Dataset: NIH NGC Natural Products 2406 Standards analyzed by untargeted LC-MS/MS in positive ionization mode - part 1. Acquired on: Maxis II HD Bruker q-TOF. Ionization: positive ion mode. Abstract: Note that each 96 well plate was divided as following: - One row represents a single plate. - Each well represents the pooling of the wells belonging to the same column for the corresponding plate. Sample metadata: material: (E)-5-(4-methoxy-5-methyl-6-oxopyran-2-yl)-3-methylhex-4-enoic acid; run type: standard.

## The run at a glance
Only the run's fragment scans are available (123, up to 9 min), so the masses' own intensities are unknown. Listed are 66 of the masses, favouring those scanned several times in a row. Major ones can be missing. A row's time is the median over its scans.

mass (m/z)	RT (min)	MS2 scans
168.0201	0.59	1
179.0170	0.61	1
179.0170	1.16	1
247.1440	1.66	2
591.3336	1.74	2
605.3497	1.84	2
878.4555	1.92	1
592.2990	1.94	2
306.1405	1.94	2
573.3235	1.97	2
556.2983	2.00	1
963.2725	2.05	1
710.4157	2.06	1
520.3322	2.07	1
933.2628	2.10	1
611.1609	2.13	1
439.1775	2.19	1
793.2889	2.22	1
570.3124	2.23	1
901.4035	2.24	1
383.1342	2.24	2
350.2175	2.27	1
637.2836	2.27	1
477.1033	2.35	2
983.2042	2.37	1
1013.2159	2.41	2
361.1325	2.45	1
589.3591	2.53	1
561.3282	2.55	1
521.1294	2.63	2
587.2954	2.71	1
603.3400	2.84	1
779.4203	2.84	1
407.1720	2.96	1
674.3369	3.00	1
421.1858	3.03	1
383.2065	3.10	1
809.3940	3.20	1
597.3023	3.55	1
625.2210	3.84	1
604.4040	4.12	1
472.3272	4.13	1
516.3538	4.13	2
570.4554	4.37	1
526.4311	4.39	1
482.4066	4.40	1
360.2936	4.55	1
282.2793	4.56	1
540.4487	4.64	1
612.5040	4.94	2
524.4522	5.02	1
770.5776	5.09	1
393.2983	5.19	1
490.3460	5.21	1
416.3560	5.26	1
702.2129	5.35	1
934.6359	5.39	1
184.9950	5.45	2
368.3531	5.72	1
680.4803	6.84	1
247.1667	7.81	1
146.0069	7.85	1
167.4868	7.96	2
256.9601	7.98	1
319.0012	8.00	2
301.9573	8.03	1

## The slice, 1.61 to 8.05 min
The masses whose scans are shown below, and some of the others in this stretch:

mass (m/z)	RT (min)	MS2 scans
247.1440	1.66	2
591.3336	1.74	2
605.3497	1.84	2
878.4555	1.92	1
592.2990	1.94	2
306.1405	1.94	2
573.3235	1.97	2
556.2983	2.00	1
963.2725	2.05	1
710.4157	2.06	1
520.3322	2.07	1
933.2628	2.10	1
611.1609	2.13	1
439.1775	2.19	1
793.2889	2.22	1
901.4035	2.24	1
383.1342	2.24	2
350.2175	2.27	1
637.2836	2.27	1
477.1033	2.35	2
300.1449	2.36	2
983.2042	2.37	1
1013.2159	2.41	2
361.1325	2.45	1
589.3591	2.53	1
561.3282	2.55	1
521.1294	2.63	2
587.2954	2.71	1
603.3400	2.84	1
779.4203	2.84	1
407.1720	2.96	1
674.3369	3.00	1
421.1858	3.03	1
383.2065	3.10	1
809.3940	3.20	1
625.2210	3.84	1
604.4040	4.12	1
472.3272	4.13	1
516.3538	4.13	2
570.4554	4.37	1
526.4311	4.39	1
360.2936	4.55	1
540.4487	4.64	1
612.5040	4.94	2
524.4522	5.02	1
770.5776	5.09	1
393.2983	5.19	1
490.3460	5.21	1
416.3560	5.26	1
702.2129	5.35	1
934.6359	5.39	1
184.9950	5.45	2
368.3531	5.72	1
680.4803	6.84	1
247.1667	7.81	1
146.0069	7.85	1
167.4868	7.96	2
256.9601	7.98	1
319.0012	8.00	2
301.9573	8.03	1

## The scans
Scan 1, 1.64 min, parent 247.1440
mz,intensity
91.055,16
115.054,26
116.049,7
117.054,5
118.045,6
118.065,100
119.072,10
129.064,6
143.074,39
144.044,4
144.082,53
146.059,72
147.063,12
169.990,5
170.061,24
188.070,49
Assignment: Fragments: 146.059 C9H8NO+, 144.082 C10H10N+, 118.065 C8H8N+. Ion formula C14H19N2O2+; adduct and structure open. (p = 1.00) Likely class: Carboxylic acids and derivatives.

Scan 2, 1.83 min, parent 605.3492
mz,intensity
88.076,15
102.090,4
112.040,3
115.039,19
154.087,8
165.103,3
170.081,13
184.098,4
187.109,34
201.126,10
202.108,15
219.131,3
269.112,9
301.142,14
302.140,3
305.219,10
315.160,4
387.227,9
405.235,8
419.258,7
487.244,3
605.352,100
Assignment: Peaks explained: 187.109 C8H15N2O3+, 170.081 C8H12NO3+, 115.039 C5H7O3+, 88.076 C4H10NO+. Likely formula C26H48N6O10 ([M+H]+, ion C26H49N6O10+). (p = 0.95) Likely class: Fatty Acyls.

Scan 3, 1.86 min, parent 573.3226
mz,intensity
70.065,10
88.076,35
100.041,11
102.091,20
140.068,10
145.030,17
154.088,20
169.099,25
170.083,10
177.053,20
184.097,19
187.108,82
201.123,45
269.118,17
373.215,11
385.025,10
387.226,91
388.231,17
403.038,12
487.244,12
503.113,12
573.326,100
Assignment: Peaks explained: 201.123 C9H17N2O3+, 187.108 C8H15N2O3+, 169.099 C8H13N2O2+, 88.076 C4H10NO+. [M+H]+ of C25H44N6O9, probably O=C1CCC(=O)N(O)CCCCCNC(=O)CCC(=O)N(O)CCCCNC(=O)CCC(=O)N(O)CCCCN1. (p = 0.85). Likely class: Macrolactams.
Structure candidates for C25H44N6O9 [M+H]+, most likely first: 0.85 O=C1CCC(=O)N(O)CCCCCNC(=O)CCC(=O)N(O)CCCCNC(=O)CCC(=O)N(O)CCCCN1 | 0.15 other

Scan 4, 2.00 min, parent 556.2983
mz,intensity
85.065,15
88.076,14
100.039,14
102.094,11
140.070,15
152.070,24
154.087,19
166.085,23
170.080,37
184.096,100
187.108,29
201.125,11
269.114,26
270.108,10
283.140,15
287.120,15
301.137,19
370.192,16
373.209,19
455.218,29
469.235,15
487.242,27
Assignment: Best ion formula, uncertain: C25H42N5O9+. This ion alone may not settle the call. (p = 0.83)

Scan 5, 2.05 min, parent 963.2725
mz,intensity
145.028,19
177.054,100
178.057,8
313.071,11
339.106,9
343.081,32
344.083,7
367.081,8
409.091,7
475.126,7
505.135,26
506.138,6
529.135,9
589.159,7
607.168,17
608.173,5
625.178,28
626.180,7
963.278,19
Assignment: Peaks explained: 343.081 C18H15O7+, 177.054 C10H9O3+. COc1cc(C=CC(=O)OC2C(c3c(O)cc4oc(-c5ccc(O)c(OC)c5)cc(=O)c4c3O)OC(CO)C(O)C2OC2OC(CO)C(O)C(O)C2OC2OC(CO)C(O)C(O)C2O)ccc1O or a close isomer (C44H50O24, [M+H]+). (p = 0.92). Likely class: Flavonoids.
Structure candidates for C44H50O24 [M+H]+, most likely first: 0.44 COc1cc(C=CC(=O)OC2C(c3c(O)cc4oc(-c5ccc(O)c(OC)c5)cc(=O)c4c3O)OC(CO)C(O)C2OC2OC(CO)C(O)C(O)C2OC2OC(CO)C(O)C(O)C2O)ccc1O | 0.09 Isoscoparin 2''-(6-(E)-feruloylglucoside) 4'-glucoside, COc1cc(C=CC(=O)OCC2OC(OC3C(c4c(O)cc5oc(-c6ccc(OC7OC(CO)C(O)C(O)C7O)c(OC)c6)cc(=O)c5c4O)OC(CO)C(O)C3O)C(O)C(O)C2O)ccc1O | 0.03 COc1cc(C=CC(=O)OC2C(OC3C(c4c(O)cc5oc(-c6ccc(OC7OC(CO)C(O)C(O)C7O)c(OC)c6)cc(=O)c5c4O)OC(CO)C(O)C3O)OC(CO)C(O)C2O)ccc1O (in silico) | 0.44 other

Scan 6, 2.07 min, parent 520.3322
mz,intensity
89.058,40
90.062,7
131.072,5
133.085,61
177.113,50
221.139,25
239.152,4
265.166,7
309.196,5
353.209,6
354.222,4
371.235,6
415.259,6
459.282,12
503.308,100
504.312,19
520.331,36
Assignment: Fragments: 503.308 C22H47O12+, 459.282 C20H43O11+, 221.139 C10H21O5+, 177.113 C8H17O4+, 133.085 C6H13O3+, 89.058 C4H9O2+. [M+NH4]+ of C22H46O12, probably undecaethylene glycol, OCCOCCOCCOCCOCCOCCOCCOCCOCCOCCOCCO. (p = 0.84). Likely class: Organooxygen compounds.
Structure candidates for C22H46O12 [M+NH4]+, most likely first: 0.84 undecaethylene glycol, OCCOCCOCCOCCOCCOCCOCCOCCOCCOCCOCCO | 0.16 other

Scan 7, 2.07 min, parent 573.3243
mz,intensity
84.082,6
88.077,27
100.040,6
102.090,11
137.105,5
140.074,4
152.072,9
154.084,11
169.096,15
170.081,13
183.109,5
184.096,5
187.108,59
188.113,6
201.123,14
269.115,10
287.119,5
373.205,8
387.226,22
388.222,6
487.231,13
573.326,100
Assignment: Assigned product ions: 201.123 C9H17N2O3+, 187.108 C8H15N2O3+, 170.081 C8H12NO3+, 88.077 C4H10NO+. [M+H]+ of C25H44N6O9; best candidate, uncertain: O=C1CCC(=O)N(O)CCCCCNC(=O)CCC(=O)N(O)CCCCNC(=O)CCC(=O)N(O)CCCCN1. (p = 0.53). Likely class: Macrolactams.
Structure candidates for C25H44N6O9 [M+H]+, most likely first: 0.53 O=C1CCC(=O)N(O)CCCCCNC(=O)CCC(=O)N(O)CCCCNC(=O)CCC(=O)N(O)CCCCN1 | 0.47 other

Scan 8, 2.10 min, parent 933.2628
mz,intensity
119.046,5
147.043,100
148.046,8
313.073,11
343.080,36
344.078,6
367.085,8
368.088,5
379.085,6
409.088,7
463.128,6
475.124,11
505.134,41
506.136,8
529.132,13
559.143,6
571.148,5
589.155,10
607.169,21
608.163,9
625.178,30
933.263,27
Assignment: Assigned product ions: 559.143 C27H27O13+, 529.132 C26H25O12+, 343.080 C18H15O7+, 313.073 C17H13O6+, 147.043 C9H7O2+. Ion formula C43H49O23+; adduct and structure open. (p = 1.00) Likely class: Flavonoids.

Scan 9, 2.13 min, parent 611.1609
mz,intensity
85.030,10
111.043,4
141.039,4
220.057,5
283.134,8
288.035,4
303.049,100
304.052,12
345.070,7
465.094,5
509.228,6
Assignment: Fragments: 303.049 C15H11O7+, 283.134 C18H19O3+, 85.030 C4H5O2+. Ion formula C27H31O16+; adduct and structure open. (p = 1.00) Likely class: Flavonoids.

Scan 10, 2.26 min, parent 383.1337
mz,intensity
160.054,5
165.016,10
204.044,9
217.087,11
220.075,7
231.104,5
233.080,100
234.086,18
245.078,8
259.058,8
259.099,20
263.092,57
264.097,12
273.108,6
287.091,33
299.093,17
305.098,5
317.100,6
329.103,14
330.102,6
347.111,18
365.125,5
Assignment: Fragment formulas: 347.111 C18H19O7+, 299.093 C17H15O5+, 287.091 C16H15O5+, 263.092 C14H15O5+, 259.099 C15H15O4+, 233.080 C13H13O4+. Likely formula C18H22O9 ([M+H]+, ion C18H23O9+). (p = 0.96). Likely class: Organooxygen compounds.
Structure candidates for C18H22O9 [M+H]+, most likely first: 0.10 CC(C)c1cc(=O)c2c(O)cc(O)c(C3OC(CO)C(O)C(O)C3O)c2o1 | 0.04 CC(C)c1cc(=O)c2c(O)c(C3OC(CO)C(O)C(O)C3O)c(O)cc2o1 | 0.86 other

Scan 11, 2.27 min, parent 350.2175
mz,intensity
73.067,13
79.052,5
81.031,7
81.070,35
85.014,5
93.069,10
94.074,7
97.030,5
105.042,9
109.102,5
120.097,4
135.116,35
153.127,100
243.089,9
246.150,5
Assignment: Fragment formulas: 153.127 C10H17O+, 135.116 C10H15+, 93.069 C7H9+, 81.070 C6H9+. Likely formula C16H28O7 ([M+NH4]+, ion C16H32NO7+). (p = 0.94)

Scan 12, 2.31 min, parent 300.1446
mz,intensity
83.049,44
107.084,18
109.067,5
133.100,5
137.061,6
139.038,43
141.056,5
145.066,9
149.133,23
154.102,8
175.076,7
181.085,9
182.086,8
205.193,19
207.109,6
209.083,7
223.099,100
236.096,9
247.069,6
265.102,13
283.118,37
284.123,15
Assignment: Fragment formulas: 283.118 C14H19O6+, 223.099 C12H15O4+, 139.038 C7H7O3+, 83.049 C5H7O+. Best ion formula, uncertain: C14H22NO6+. (p = 0.68)

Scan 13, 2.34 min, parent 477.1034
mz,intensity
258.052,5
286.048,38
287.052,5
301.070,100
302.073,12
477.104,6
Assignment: Tentatively Chrysoeriol glucuronide, COc1cc(-c2cc(=O)c3c(O)cc(OC4OC(C(=O)O)C(O)C(O)C4O)cc3o2)ccc1O or a related isomer (C22H20O12, [M+H]+). (p = 0.52). Likely class: Flavonoids.
Structure candidates for C22H20O12 [M+H]+, most likely first: 0.26 Chrysoeriol glucuronide, COc1cc(-c2cc(=O)c3c(O)cc(OC4OC(C(=O)O)C(O)C(O)C4O)cc3o2)ccc1O | 0.17 Diosmetin 7-glucuronide, COc1ccc(-c2cc(=O)c3c(O)cc(OC4OC(C(=O)O)C(O)C(O)C4O)cc3o2)cc1O | 0.57 other

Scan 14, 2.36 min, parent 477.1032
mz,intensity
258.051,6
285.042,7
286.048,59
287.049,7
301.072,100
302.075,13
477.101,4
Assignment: Tentatively Chrysoeriol glucuronide, COc1cc(-c2cc(=O)c3c(O)cc(OC4OC(C(=O)O)C(O)C(O)C4O)cc3o2)ccc1O or a related isomer (C22H20O12, [M+H]+). (p = 0.52). Likely class: Flavonoids.
Structure candidates for C22H20O12 [M+H]+, most likely first: 0.26 Chrysoeriol glucuronide, COc1cc(-c2cc(=O)c3c(O)cc(OC4OC(C(=O)O)C(O)C(O)C4O)cc3o2)ccc1O | 0.17 Diosmetin 7-glucuronide, COc1ccc(-c2cc(=O)c3c(O)cc(OC4OC(C(=O)O)C(O)C(O)C4O)cc3o2)cc1O | 0.57 other

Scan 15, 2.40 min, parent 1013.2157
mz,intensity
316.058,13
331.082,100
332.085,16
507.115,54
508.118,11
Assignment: Ion formula C46H45O26+; adduct and structure open. (p = 0.96)

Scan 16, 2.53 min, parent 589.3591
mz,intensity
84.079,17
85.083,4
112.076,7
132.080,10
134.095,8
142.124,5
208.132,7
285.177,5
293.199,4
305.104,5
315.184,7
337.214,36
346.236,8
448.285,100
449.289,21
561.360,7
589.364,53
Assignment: Best ion formula, uncertain: C31H49N4O7+. A better scan would help confirm this. (p = 0.60)

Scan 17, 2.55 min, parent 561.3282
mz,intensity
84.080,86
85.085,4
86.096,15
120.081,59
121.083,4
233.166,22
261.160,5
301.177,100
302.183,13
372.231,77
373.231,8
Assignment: Peaks explained: 233.166 C14H21N2O+, 120.081 C8H10N+, 84.080 C5H10N+. Best ion formula, uncertain: C29H45N4O7+. (p = 0.65)

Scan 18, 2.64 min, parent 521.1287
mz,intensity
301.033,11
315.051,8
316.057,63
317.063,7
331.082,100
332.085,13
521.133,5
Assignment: Fragments: 331.082 C17H15O7+, 315.051 C16H11O7+, 301.033 C15H9O7+. Likely formula C24H24O13 ([M+H]+, ion C24H25O13+). (p = 0.97) Likely class: Flavonoids.

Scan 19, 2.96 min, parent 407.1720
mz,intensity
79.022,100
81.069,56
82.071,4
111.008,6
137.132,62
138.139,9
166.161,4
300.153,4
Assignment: Best ion formula, uncertain: C21H27O8+. This ion alone may not settle the call. (p = 0.50)

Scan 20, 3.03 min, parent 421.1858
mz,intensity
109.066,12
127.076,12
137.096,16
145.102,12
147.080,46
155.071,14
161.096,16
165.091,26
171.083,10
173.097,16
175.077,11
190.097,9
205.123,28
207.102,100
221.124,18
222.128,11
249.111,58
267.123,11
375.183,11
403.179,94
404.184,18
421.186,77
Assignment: Fragment formulas: 403.179 C22H27O7+, 249.111 C14H17O4+, 207.102 C12H15O3+, 205.123 C13H17O2+, 165.091 C10H13O2+, 147.080 C10H11O+. Best ion formula, uncertain: C22H29O8+. (p = 0.53)

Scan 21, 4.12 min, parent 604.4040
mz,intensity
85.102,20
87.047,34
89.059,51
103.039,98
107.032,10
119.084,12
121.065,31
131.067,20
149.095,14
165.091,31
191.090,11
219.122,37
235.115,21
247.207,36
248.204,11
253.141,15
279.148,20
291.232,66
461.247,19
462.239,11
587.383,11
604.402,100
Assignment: Ion formula C31H58NO10+; adduct and structure open. (p = 1.00) Likely class: Phenol ethers.

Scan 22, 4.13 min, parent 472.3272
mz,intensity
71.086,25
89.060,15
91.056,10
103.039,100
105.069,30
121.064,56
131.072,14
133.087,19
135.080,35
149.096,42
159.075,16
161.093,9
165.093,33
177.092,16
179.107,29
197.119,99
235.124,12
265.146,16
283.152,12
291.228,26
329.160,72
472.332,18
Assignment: Assigned product ions: 329.160 C16H25O7+, 149.096 C10H13O+, 121.064 C8H9O+, 103.039 C4H7O3+. Ion formula C25H46NO7+; adduct and structure open. (p = 0.96)

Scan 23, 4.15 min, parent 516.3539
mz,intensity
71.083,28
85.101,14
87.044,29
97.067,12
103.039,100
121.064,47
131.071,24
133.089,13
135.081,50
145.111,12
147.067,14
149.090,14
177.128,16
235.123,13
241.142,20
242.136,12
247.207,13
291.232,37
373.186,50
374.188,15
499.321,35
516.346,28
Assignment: Assigned product ions: 373.186 C18H29O8+, 135.081 C9H11O+, 103.039 C4H7O3+. Best ion formula, uncertain: C27H50NO8+. (p = 0.55)

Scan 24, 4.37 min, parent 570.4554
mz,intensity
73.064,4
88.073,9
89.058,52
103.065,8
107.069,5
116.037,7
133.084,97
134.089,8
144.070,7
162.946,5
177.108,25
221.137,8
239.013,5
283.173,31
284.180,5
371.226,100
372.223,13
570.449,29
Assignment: Fragment formulas: 372.223 C15H34NO9+, 371.226 C16H35O9+, 283.173 C12H27O7+, 89.058 C4H9O2+. Likely formula C29H60O9 ([M+NH4]+, ion C29H64NO9+). (p = 0.92). Likely class: Organooxygen compounds.
Structure candidates for C29H60O9 [M+NH4]+, most likely first: 0.26 CCCCCCCCCCCC(C)OCCOCCOCCOCCOCCOCCOCCOCCO | 0.14 CCCCCCCCCCCCCOCCOCCOCCOCCOCCOCCOCCOCCO | 0.04 CCCCCCCCCCC(CC)OCCOCCOCCOCCOCCOCCOCCOCCO (in silico) | 0.03 CCCCCCC(CCCCCC)OCCOCCOCCOCCOCCOCCOCCOCCO (in silico) | 0.53 other

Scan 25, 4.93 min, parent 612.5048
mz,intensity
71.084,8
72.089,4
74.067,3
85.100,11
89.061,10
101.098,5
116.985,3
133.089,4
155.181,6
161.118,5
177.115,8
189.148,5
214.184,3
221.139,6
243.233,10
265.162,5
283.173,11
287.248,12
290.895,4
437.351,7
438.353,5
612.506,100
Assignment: Fragment formulas: 283.173 C12H27O7+, 243.233 C15H31O2+, 85.100 C6H13+. Best ion formula, uncertain: C32H70NO9+. (p = 0.74)

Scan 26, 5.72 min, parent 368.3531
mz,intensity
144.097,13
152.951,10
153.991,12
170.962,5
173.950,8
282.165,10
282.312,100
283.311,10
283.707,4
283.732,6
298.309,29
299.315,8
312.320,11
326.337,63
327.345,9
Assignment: Ion formula C23H46NO2+; adduct and structure open. (p = 0.98)

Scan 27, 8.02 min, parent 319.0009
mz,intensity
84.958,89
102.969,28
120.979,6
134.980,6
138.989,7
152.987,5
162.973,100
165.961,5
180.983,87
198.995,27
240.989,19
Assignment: Reads as inorganic or metal-containing ion. (p = 0.80)

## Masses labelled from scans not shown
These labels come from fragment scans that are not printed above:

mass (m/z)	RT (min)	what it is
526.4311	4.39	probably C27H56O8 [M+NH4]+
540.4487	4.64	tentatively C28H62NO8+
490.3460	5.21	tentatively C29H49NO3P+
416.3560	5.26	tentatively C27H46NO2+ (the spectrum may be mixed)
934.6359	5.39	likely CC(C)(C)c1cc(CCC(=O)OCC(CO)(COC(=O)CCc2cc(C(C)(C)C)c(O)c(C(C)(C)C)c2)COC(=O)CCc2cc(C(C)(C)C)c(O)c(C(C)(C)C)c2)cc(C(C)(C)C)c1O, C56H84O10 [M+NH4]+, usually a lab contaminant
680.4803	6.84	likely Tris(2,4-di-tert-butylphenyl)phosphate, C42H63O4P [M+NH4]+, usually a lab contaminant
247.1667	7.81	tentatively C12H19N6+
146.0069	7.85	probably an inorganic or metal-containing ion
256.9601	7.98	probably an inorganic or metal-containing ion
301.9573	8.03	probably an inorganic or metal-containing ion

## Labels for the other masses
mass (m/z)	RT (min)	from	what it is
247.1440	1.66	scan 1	C14H19N2O2+
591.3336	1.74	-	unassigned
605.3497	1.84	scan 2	probably C26H48N6O10 [M+H]+
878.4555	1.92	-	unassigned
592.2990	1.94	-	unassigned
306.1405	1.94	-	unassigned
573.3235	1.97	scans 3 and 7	likely O=C1CCC(=O)N(O)CCCCCNC(=O)CCC(=O)N(O)CCCCNC(=O)CCC(=O)N(O)CCCCN1, C25H44N6O9 [M+H]+
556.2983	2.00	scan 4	tentatively C25H42N5O9+
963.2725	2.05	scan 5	COc1cc(C=CC(=O)OC2C(c3c(O)cc4oc(-c5ccc(O)c(OC)c5)cc(=O)c4c3O)OC(CO)C(O)C2OC2OC(CO)C(O)C(O)C2OC2OC(CO)C(O)C(O)C2O)ccc1O or an isomer, C44H50O24 [M+H]+
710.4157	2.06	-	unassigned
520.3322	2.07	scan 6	likely undecaethylene glycol, C22H46O12 [M+NH4]+, usually a lab contaminant
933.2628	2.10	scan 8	C43H49O23+
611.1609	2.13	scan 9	C27H31O16+
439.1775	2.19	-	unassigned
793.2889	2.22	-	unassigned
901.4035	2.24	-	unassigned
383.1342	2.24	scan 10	probably C18H22O9 [M+H]+
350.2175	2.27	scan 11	probably C16H28O7 [M+NH4]+
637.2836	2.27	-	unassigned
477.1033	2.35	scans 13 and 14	tentatively Chrysoeriol glucuronide or an isomer, C22H20O12 [M+H]+
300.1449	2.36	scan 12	tentatively C14H22NO6+
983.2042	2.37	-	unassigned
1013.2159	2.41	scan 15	C46H45O26+
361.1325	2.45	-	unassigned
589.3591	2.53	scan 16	tentatively C31H49N4O7+
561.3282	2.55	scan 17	tentatively C29H45N4O7+
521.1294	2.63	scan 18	probably C24H24O13 [M+H]+
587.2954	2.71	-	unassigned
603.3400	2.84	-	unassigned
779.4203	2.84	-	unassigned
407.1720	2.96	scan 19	tentatively C21H27O8+
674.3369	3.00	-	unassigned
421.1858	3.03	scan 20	tentatively C22H29O8+
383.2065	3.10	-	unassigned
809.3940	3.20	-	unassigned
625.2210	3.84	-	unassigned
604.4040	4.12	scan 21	C31H58NO10+
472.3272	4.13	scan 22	C25H46NO7+
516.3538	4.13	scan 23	tentatively C27H50NO8+
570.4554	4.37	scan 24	probably C29H60O9 [M+NH4]+
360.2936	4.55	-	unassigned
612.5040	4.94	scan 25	tentatively C32H70NO9+
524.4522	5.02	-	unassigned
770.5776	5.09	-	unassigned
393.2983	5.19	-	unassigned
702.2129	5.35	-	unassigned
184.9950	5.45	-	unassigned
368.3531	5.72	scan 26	C23H46NO2+
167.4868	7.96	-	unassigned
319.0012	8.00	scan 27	probably an inorganic or metal-containing ion